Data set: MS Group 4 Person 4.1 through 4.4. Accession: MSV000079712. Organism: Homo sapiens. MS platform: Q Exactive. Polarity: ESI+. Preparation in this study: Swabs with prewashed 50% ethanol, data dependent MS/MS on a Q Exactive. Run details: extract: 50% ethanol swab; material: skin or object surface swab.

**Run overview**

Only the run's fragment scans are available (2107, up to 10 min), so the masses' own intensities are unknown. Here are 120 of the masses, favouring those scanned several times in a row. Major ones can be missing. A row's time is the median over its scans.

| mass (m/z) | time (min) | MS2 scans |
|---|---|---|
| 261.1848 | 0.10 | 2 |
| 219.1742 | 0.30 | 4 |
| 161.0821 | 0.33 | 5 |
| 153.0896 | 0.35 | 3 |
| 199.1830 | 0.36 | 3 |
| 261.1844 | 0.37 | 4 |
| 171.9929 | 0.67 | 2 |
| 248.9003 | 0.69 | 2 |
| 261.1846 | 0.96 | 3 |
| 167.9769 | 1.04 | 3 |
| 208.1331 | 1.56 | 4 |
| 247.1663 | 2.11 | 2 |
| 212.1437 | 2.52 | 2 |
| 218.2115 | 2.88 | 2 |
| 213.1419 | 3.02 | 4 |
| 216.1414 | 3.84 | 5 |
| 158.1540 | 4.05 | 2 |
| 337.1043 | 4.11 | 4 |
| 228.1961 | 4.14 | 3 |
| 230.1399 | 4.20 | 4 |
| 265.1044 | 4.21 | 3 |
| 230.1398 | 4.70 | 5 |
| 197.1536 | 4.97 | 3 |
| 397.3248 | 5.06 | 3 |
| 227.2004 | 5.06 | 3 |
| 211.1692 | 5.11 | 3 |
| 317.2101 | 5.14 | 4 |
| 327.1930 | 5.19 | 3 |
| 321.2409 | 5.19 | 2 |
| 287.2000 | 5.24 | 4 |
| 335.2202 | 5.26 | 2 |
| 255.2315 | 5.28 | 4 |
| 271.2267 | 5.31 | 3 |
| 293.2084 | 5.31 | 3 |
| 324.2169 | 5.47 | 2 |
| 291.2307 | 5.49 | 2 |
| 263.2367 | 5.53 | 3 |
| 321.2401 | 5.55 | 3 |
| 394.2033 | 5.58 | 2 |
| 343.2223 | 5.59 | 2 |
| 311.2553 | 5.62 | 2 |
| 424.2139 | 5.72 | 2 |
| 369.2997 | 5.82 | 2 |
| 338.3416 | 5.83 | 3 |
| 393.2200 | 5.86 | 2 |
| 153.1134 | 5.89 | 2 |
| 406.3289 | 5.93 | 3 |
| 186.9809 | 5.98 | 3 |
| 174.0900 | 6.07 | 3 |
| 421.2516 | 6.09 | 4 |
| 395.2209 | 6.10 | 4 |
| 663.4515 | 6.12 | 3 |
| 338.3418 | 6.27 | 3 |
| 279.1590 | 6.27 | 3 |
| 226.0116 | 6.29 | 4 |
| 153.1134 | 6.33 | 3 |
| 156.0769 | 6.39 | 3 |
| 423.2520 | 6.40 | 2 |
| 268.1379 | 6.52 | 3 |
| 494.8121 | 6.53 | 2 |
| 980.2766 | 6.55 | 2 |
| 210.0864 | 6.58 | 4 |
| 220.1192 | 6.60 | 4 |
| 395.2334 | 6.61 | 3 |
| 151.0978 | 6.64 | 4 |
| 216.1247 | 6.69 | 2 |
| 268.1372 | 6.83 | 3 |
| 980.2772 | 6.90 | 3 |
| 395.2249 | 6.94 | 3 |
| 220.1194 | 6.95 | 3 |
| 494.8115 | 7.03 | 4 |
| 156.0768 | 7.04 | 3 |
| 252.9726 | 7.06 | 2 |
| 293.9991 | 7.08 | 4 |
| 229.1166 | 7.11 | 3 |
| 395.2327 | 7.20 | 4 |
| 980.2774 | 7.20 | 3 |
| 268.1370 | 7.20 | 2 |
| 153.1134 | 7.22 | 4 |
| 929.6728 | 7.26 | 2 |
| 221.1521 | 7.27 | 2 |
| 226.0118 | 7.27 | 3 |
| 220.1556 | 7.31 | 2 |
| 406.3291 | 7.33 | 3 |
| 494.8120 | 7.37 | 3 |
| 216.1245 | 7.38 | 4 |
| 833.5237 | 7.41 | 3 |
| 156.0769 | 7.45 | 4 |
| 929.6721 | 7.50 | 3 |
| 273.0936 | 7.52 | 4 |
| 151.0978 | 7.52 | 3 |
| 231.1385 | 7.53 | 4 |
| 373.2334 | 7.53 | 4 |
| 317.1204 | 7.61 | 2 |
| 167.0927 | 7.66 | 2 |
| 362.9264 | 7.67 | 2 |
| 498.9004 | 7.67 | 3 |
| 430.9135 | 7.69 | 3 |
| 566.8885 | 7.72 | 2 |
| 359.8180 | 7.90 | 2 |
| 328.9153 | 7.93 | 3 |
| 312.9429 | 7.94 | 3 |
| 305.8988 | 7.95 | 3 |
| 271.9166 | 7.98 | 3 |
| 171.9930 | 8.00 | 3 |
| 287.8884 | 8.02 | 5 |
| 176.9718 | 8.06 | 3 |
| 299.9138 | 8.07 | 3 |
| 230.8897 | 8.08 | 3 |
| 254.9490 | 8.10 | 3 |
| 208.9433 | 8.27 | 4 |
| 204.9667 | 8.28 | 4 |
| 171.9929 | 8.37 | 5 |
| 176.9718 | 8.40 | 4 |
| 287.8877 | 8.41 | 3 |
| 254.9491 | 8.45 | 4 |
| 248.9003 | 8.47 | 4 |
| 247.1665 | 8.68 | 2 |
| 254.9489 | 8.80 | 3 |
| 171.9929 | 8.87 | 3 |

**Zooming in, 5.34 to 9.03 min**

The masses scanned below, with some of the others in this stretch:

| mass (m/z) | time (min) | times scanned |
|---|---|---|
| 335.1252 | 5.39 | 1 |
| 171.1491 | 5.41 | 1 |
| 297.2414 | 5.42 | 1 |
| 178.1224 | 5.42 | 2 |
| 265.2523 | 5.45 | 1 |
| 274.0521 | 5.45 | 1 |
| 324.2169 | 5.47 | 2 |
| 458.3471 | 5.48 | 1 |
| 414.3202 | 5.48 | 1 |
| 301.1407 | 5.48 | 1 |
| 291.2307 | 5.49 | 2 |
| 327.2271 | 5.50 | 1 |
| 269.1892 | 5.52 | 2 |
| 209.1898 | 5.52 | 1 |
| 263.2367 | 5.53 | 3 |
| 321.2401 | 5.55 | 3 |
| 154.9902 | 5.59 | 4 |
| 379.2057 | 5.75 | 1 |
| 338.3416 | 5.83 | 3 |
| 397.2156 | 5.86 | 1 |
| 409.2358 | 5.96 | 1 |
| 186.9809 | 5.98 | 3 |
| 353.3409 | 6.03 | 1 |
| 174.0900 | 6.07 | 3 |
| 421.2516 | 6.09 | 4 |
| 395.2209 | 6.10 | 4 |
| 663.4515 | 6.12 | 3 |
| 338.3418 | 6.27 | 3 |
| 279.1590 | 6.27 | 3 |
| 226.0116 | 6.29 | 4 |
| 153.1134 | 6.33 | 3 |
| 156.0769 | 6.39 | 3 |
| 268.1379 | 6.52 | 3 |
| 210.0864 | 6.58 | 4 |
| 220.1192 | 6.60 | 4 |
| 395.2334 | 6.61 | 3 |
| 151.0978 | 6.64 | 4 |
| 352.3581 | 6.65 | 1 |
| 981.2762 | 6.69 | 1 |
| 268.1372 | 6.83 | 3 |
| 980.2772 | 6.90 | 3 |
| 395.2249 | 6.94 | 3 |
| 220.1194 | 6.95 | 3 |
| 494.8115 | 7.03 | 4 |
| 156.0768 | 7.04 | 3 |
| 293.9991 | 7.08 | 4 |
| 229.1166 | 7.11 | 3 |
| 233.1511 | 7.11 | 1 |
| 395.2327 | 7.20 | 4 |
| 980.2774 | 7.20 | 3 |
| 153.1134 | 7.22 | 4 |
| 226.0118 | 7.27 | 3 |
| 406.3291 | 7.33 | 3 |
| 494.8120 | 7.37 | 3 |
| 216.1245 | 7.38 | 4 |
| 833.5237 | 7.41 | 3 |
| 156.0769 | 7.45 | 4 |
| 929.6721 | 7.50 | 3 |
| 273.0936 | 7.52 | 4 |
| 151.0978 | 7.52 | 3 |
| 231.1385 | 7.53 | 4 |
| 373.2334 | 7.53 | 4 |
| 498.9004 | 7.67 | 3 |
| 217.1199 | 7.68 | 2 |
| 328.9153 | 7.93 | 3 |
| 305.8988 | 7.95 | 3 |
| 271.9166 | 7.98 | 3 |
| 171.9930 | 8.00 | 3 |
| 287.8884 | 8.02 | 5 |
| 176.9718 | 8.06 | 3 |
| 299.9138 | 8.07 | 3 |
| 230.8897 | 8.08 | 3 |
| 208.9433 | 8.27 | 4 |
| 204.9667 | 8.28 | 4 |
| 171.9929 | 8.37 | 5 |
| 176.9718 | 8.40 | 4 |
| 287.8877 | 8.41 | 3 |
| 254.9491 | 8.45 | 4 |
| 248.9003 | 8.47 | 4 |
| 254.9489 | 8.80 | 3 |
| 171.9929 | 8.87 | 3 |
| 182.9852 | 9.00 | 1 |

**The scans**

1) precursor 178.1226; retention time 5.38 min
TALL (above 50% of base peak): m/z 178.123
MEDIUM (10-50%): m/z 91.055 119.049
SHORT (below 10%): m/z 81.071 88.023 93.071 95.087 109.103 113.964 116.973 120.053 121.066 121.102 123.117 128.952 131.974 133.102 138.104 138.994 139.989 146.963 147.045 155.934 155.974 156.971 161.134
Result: Ion formula C11H16NO+; adduct and structure open. This scan alone may not settle the call. (p = 0.97).
Peaks:
178.123 = C11H16NO+ precursor
123.117 = C9H15+ (C2HNO lost)
119.049 = C8H7O+ (C3H9N lost)
95.087 = C7H11+ (C4H5NO lost)
91.055 = C7H7+ (C4H9NO lost)

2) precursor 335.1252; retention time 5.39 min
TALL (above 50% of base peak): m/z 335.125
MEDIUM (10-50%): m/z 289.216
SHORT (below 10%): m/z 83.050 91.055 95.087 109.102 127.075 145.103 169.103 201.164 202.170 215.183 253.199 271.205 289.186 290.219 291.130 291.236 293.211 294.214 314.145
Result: Ion formula C19H20NaO4+; adduct and structure open. Another ion of the same compound would help confirm this.

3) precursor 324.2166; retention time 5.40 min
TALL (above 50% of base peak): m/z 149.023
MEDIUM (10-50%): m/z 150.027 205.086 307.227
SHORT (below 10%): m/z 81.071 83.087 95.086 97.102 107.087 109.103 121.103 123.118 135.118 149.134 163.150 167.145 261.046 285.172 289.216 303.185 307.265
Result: C18H30NO4+; most likely C18H26O4 as [M+NH4]+. No structure assigned. This scan alone may not settle the call. (p = 0.89).
Peaks:
149.023 = C8H5O3+
97.102 = C7H13+
95.086 = C7H11+
81.071 = C6H9+

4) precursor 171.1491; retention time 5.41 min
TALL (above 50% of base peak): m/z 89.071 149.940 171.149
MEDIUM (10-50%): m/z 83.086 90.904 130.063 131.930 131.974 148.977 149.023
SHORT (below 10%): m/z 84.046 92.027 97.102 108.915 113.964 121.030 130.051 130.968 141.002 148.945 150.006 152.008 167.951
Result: Ion formula C9H19N2O+; adduct and structure open. This scan alone may not settle the call. Much of the strong signal is not assigned to this ion.

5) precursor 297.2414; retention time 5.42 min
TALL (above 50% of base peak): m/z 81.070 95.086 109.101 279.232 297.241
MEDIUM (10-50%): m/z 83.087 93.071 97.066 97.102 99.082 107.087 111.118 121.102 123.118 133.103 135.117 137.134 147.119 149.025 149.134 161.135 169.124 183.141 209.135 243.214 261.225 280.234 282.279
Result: Ion formula C18H33O3+; adduct and structure open. This scan alone may not settle the call. (p = 0.98).
Peaks:
297.241 = C18H33O3+ precursor
279.232 = C18H31O2+ (H2O lost)
135.117 = C10H15+
121.102 = C9H13+
109.101 = C8H13+
97.102 = C7H13+
95.086 = C7H11+
81.070 = C6H9+

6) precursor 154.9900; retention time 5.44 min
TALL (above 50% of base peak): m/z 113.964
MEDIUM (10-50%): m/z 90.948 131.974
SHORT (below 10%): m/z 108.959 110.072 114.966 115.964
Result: Likely inorganic or metal-containing ion. (p = 0.80)

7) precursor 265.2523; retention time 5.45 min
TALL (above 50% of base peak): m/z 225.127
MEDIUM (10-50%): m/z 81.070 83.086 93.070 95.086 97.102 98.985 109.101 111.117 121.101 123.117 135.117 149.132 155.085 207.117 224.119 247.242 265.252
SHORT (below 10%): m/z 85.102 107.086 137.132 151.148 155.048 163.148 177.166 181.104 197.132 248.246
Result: Ion formula C18H33O+; adduct and structure open. (p = 1.00).
Peaks:
265.252 = C18H33O+ precursor
247.242 = C18H31+ (H2O lost)
163.148 = C12H19+
151.148 = C11H19+
149.132 = C11H17+
137.132 = C10H17+
135.117 = C10H15+
123.117 = C9H15+
121.101 = C9H13+
111.117 = C8H15+
109.101 = C8H13+
107.086 = C8H11+
97.102 = C7H13+
95.086 = C7H11+
93.070 = C7H9+
85.102 = C6H13+
83.086 = C6H11+
81.070 = C6H9+

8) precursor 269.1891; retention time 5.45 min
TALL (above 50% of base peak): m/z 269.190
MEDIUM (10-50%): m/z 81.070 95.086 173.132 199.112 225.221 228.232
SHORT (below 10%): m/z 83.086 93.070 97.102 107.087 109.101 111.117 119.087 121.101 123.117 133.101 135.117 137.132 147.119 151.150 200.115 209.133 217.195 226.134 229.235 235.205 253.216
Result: Tentative composition C19H25O+. This scan alone may not settle the call. (p = 0.71).
Peaks:
269.190 = C19H25O+ precursor
209.133 = C16H17+ (C3H8O lost)
199.112 = C14H15O+ (C5H10 lost)
173.132 = C13H17+ (C6H8O lost)
137.132 = C10H17+
135.117 = C10H15+
133.101 = C10H13+
123.117 = C9H15+
121.101 = C9H13+
111.117 = C8H15+
109.101 = C8H13+
97.102 = C7H13+
95.086 = C7H11+
93.070 = C7H9+
83.086 = C6H11+
81.070 = C6H9+

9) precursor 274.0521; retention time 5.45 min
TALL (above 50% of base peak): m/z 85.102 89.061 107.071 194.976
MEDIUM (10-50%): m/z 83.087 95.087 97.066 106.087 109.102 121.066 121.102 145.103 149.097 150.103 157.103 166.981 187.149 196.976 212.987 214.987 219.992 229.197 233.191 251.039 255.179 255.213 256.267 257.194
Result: Fragments with one fitting formula: 107.071 C4H11O3+. No confident formula. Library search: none.

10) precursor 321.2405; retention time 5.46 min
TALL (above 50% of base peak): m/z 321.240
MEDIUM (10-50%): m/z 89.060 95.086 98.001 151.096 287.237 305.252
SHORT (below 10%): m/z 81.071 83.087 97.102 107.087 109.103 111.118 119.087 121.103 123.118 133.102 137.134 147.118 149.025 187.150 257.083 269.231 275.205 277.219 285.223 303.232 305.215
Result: C18H34NaO3+; most likely C18H34O3 as [M+Na]+. No structure assigned.

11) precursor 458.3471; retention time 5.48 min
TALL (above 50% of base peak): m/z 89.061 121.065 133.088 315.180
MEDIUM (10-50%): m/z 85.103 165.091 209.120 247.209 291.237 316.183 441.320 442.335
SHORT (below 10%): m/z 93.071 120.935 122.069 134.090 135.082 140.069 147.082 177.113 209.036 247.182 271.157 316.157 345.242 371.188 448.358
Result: Tentative composition C25H48NO6+. Another ion of the same compound would help confirm this. (p = 0.65).
Peaks:
441.320 = C25H45O6+ (NH3 lost)
345.242 = C22H33O3+
315.180 = C16H27O6+
209.120 = C15H15N+•
165.091 = C10H13O2+
121.065 = C8H9O+

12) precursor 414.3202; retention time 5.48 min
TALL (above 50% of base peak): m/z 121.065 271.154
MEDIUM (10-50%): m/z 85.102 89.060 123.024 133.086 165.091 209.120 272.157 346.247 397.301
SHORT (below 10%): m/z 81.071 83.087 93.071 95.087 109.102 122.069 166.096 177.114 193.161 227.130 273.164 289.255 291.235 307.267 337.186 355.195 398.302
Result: C23H44NO5+; most likely C23H40O5 as [M+NH4]+. No structure assigned. (p = 0.96).
Peaks:
271.154 = C14H23O5+
165.091 = C10H13O2+
121.065 = C8H9O+
109.102 = C8H13+
95.087 = C7H11+
93.071 = C7H9+
85.102 = C6H13+

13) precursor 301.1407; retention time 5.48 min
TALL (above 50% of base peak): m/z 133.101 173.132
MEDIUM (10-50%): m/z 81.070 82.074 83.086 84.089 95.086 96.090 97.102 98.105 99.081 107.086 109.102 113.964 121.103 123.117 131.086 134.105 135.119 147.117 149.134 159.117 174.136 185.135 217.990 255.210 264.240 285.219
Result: Fragments with one fitting formula: 173.132 C13H17+, 159.117 C12H15+, 147.117 C11H15+, 133.101 C10H13+, 131.086 C10H11+, 123.117 C9H15+, 109.102 C8H13+, 107.086 C8H11+, 99.081 C6H11O+, 97.102 C7H13+, 95.086 C7H11+, 83.086 C6H11+, 81.070 C6H9+. No confident formula. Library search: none.

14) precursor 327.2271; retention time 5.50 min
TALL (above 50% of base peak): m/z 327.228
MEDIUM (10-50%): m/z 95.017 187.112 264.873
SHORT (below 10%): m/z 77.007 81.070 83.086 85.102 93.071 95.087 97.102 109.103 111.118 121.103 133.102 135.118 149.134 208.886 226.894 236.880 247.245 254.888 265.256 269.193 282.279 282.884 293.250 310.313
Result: Tentative composition C17H31N2O4+. The call may need more than this one scan.

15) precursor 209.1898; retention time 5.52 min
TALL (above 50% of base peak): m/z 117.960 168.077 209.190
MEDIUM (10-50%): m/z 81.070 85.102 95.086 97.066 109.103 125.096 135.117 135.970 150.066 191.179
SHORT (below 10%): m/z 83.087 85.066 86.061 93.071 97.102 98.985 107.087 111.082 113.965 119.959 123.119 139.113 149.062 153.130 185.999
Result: Ion formula C14H25O+; adduct and structure open. Another ion of the same compound would help confirm this.

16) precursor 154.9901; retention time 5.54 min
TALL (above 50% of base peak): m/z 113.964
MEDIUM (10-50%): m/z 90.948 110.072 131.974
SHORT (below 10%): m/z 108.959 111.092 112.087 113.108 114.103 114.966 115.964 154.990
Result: Likely inorganic or metal-containing ion. (p = 0.80)

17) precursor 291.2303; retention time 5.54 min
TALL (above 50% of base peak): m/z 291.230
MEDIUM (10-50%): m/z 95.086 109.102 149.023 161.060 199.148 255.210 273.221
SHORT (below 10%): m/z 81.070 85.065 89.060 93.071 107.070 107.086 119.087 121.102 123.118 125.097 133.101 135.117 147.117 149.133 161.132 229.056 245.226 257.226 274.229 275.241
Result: Mass differences fit H2O to 273.221, 2 H2O to 255.210, CH2O2 to 245.226. Fragments with one fitting formula: 161.132 C12H17+, 149.133 C11H17+, 147.117 C11H15+, 135.117 C10H15+, 133.101 C10H13+, 125.097 C8H13O+, 109.102 C8H13+, 107.086 C8H11+, 95.086 C7H11+, 89.060 C4H9O2+, 85.065 C5H9O+, 81.070 C6H9+. No confident formula. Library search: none.

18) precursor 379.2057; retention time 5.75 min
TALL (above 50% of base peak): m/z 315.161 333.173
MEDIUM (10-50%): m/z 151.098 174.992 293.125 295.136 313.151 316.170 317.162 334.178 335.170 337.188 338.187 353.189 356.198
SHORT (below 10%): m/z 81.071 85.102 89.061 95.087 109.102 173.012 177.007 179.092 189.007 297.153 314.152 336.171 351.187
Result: Fragments with one fitting formula: 151.098 C7H11N4+, 95.087 C7H11+, 89.061 C4H9O2+. No confident formula. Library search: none.

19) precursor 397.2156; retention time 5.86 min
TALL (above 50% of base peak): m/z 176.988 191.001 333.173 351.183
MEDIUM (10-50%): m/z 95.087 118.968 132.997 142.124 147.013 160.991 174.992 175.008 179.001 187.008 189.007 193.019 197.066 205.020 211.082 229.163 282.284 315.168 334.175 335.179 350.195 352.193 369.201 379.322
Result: No confident formula. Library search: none.

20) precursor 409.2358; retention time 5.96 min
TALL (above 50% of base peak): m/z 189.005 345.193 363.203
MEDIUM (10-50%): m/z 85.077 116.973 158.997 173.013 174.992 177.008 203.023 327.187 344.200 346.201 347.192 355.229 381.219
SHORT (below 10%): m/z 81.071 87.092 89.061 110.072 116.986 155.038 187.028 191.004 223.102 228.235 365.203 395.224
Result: Fragments with one fitting formula: 87.092 C4H11N2+. No confident formula. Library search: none.

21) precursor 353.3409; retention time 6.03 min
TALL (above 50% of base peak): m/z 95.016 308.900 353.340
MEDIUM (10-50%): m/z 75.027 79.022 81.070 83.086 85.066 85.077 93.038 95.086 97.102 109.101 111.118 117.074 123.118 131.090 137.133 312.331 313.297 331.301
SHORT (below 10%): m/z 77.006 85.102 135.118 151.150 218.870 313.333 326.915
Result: Fragments with one fitting formula: 137.133 C10H17+, 109.101 C8H13+, 97.102 C7H13+, 95.086 C7H11+, 85.077 C4H9N2+, 85.066 C5H9O+, 83.086 C6H11+, 81.070 C6H9+. No confident formula. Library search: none.

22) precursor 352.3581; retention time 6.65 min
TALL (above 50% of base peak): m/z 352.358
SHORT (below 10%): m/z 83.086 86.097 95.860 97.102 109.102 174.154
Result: Tentative composition C23H46NO+. (p = 0.51).
Peaks:
352.358 = C23H46NO+ precursor
109.102 = C8H13+
97.102 = C7H13+
86.097 = C5H12N+
83.086 = C6H11+

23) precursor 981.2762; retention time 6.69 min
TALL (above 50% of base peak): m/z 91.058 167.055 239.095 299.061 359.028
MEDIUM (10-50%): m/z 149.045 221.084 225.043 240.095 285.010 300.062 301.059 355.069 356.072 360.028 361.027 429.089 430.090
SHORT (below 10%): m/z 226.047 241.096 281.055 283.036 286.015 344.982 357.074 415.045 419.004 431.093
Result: Likely siloxane background ion. (p = 0.95)

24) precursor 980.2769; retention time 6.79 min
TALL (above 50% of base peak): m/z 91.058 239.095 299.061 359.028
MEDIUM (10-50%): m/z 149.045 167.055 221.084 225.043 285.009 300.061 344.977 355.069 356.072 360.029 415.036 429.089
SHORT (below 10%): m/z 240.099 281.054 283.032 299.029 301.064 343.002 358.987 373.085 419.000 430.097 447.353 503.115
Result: Likely siloxane background ion. (p = 0.95)

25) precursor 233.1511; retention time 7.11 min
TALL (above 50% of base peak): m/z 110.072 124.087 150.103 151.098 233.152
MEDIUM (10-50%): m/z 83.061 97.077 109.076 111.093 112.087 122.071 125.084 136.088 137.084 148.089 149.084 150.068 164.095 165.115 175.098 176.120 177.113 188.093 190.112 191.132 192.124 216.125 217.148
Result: Tentative composition C11H17N6+. The call may need more than this one scan. (p = 0.78).
Peaks:
233.152 = C11H17N6+ precursor
216.125 = C11H14N5+ (NH3 lost)
192.124 = C9H14N5+ (C2H3N lost)
175.098 = C9H11N4+ (C2H6N2 lost)
151.098 = C7H11N4+ (C4H6N2 lost)
150.103 = C8H12N3+ (C3H5N3 lost)
136.088 = C7H10N3+ (C4H7N3 lost)
124.087 = C6H10N3+
122.071 = C6H8N3+
112.087 = C5H10N3+
110.072 = C5H8N3+
109.076 = C6H9N2+
97.077 = C5H9N2+
83.061 = C4H7N2+

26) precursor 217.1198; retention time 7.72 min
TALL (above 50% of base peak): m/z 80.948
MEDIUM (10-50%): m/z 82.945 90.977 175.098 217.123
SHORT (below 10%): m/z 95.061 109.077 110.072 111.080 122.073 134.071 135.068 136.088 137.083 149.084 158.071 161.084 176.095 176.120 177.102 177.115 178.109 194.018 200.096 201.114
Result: Tentative composition C10H13N6+. The call may need more than this one scan. Much of the strong signal is not assigned to this ion.

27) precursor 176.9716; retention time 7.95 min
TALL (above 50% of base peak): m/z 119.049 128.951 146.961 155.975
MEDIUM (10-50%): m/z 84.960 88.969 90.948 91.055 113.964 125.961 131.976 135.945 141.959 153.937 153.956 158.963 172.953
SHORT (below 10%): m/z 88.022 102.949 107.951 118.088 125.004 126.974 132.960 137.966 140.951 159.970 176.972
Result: Likely inorganic or metal-containing ion. (p = 0.80)

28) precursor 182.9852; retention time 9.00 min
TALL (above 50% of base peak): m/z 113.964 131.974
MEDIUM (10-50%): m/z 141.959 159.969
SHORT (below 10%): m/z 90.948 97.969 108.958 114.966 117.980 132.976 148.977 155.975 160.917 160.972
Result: Likely inorganic or metal-containing ion. (p = 0.80)

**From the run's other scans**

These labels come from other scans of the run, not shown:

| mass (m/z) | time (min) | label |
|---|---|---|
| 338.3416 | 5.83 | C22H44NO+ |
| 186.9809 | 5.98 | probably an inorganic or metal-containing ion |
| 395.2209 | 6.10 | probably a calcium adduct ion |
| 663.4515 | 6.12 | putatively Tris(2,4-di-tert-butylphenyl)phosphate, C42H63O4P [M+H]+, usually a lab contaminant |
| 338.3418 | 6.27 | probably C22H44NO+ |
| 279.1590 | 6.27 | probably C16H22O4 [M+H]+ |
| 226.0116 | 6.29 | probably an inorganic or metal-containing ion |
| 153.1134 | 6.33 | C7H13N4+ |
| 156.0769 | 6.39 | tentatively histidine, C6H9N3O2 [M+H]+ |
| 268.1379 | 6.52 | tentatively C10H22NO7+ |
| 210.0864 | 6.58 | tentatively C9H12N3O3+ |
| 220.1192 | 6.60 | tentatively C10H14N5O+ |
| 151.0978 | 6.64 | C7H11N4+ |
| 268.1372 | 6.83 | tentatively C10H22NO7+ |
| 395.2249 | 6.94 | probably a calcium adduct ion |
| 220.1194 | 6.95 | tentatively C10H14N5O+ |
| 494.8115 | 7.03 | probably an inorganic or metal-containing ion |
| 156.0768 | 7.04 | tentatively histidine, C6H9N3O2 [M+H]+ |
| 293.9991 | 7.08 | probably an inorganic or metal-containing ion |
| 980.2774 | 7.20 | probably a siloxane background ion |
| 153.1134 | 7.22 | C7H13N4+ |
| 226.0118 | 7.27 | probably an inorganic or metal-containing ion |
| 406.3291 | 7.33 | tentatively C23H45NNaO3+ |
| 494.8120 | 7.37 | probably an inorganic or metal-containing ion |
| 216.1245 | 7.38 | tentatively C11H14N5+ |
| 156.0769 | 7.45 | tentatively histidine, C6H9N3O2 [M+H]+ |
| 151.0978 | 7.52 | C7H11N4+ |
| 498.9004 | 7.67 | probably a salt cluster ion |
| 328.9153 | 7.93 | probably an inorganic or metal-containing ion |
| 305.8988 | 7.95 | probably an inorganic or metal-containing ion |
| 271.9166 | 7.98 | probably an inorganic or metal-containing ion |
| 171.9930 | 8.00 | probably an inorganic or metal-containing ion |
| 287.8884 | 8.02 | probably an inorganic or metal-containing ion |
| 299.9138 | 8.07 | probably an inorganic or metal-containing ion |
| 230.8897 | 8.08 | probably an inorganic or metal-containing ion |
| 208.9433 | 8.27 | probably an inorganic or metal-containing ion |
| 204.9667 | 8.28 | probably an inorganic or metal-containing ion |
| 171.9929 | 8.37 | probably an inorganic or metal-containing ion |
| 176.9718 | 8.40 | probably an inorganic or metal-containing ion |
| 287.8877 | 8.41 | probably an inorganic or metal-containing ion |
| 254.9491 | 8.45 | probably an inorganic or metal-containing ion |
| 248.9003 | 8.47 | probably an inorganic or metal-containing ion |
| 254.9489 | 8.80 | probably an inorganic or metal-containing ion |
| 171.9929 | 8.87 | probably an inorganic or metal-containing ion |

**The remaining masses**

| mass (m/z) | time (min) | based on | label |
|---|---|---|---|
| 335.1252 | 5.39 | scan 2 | probably C19H20NaO4+ |
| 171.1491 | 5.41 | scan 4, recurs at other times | probably C9H19N2O+ (the spectrum may be mixed) (perhaps background, or a peak's tail) |
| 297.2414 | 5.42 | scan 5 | probably C18H33O3+ |
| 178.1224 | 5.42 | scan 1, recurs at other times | probably C11H16NO+ (perhaps background, or a peak's tail) |
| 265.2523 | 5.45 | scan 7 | C18H33O+ |
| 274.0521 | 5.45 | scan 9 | unknown |
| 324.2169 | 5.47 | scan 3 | probably C18H26O4 [M+NH4]+ |
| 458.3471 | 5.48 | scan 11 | tentatively C25H48NO6+ |
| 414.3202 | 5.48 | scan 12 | probably C23H40O5 [M+NH4]+ |
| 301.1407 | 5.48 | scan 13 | unknown |
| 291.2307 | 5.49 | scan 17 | unknown |
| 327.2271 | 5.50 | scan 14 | tentatively C17H31N2O4+ |
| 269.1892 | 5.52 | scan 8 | tentatively C19H25O+ |
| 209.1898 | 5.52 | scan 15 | probably C14H25O+ |
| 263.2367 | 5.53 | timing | probably [M+H-2H2O]+ of the molecule that gives 321.2401 (C18H34O3) |
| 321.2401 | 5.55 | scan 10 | probably C18H34O3 [M+Na]+ |
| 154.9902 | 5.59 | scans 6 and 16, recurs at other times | probably an inorganic or metal-containing ion (perhaps background, or a peak's tail) |
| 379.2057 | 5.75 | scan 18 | unknown |
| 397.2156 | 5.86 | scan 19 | unknown |
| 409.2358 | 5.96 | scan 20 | unknown |
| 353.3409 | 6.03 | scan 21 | unknown |
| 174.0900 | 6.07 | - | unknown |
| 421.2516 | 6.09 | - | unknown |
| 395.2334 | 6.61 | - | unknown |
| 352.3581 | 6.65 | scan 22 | tentatively C23H46NO+ |
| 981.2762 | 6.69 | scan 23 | probably a siloxane background ion |
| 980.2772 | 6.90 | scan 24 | probably a siloxane background ion |
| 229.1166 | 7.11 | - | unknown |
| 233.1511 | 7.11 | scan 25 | tentatively C11H17N6+ |
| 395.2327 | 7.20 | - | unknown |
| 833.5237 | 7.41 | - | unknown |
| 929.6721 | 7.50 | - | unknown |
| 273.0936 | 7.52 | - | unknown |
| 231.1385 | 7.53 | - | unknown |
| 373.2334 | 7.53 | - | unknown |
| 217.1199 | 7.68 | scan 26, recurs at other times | tentatively C10H13N6+ (the spectrum may be mixed) (perhaps background, or a peak's tail) |
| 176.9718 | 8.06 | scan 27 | probably an inorganic or metal-containing ion |
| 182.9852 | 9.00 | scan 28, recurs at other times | probably an inorganic or metal-containing ion (perhaps background, or a peak's tail) |

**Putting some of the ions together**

- At 5.55 min, 2 masses probably come from one molecule, C18H34O3: 321.2401 [M+Na]+ and 263.2367 [M+H-2H2O]+.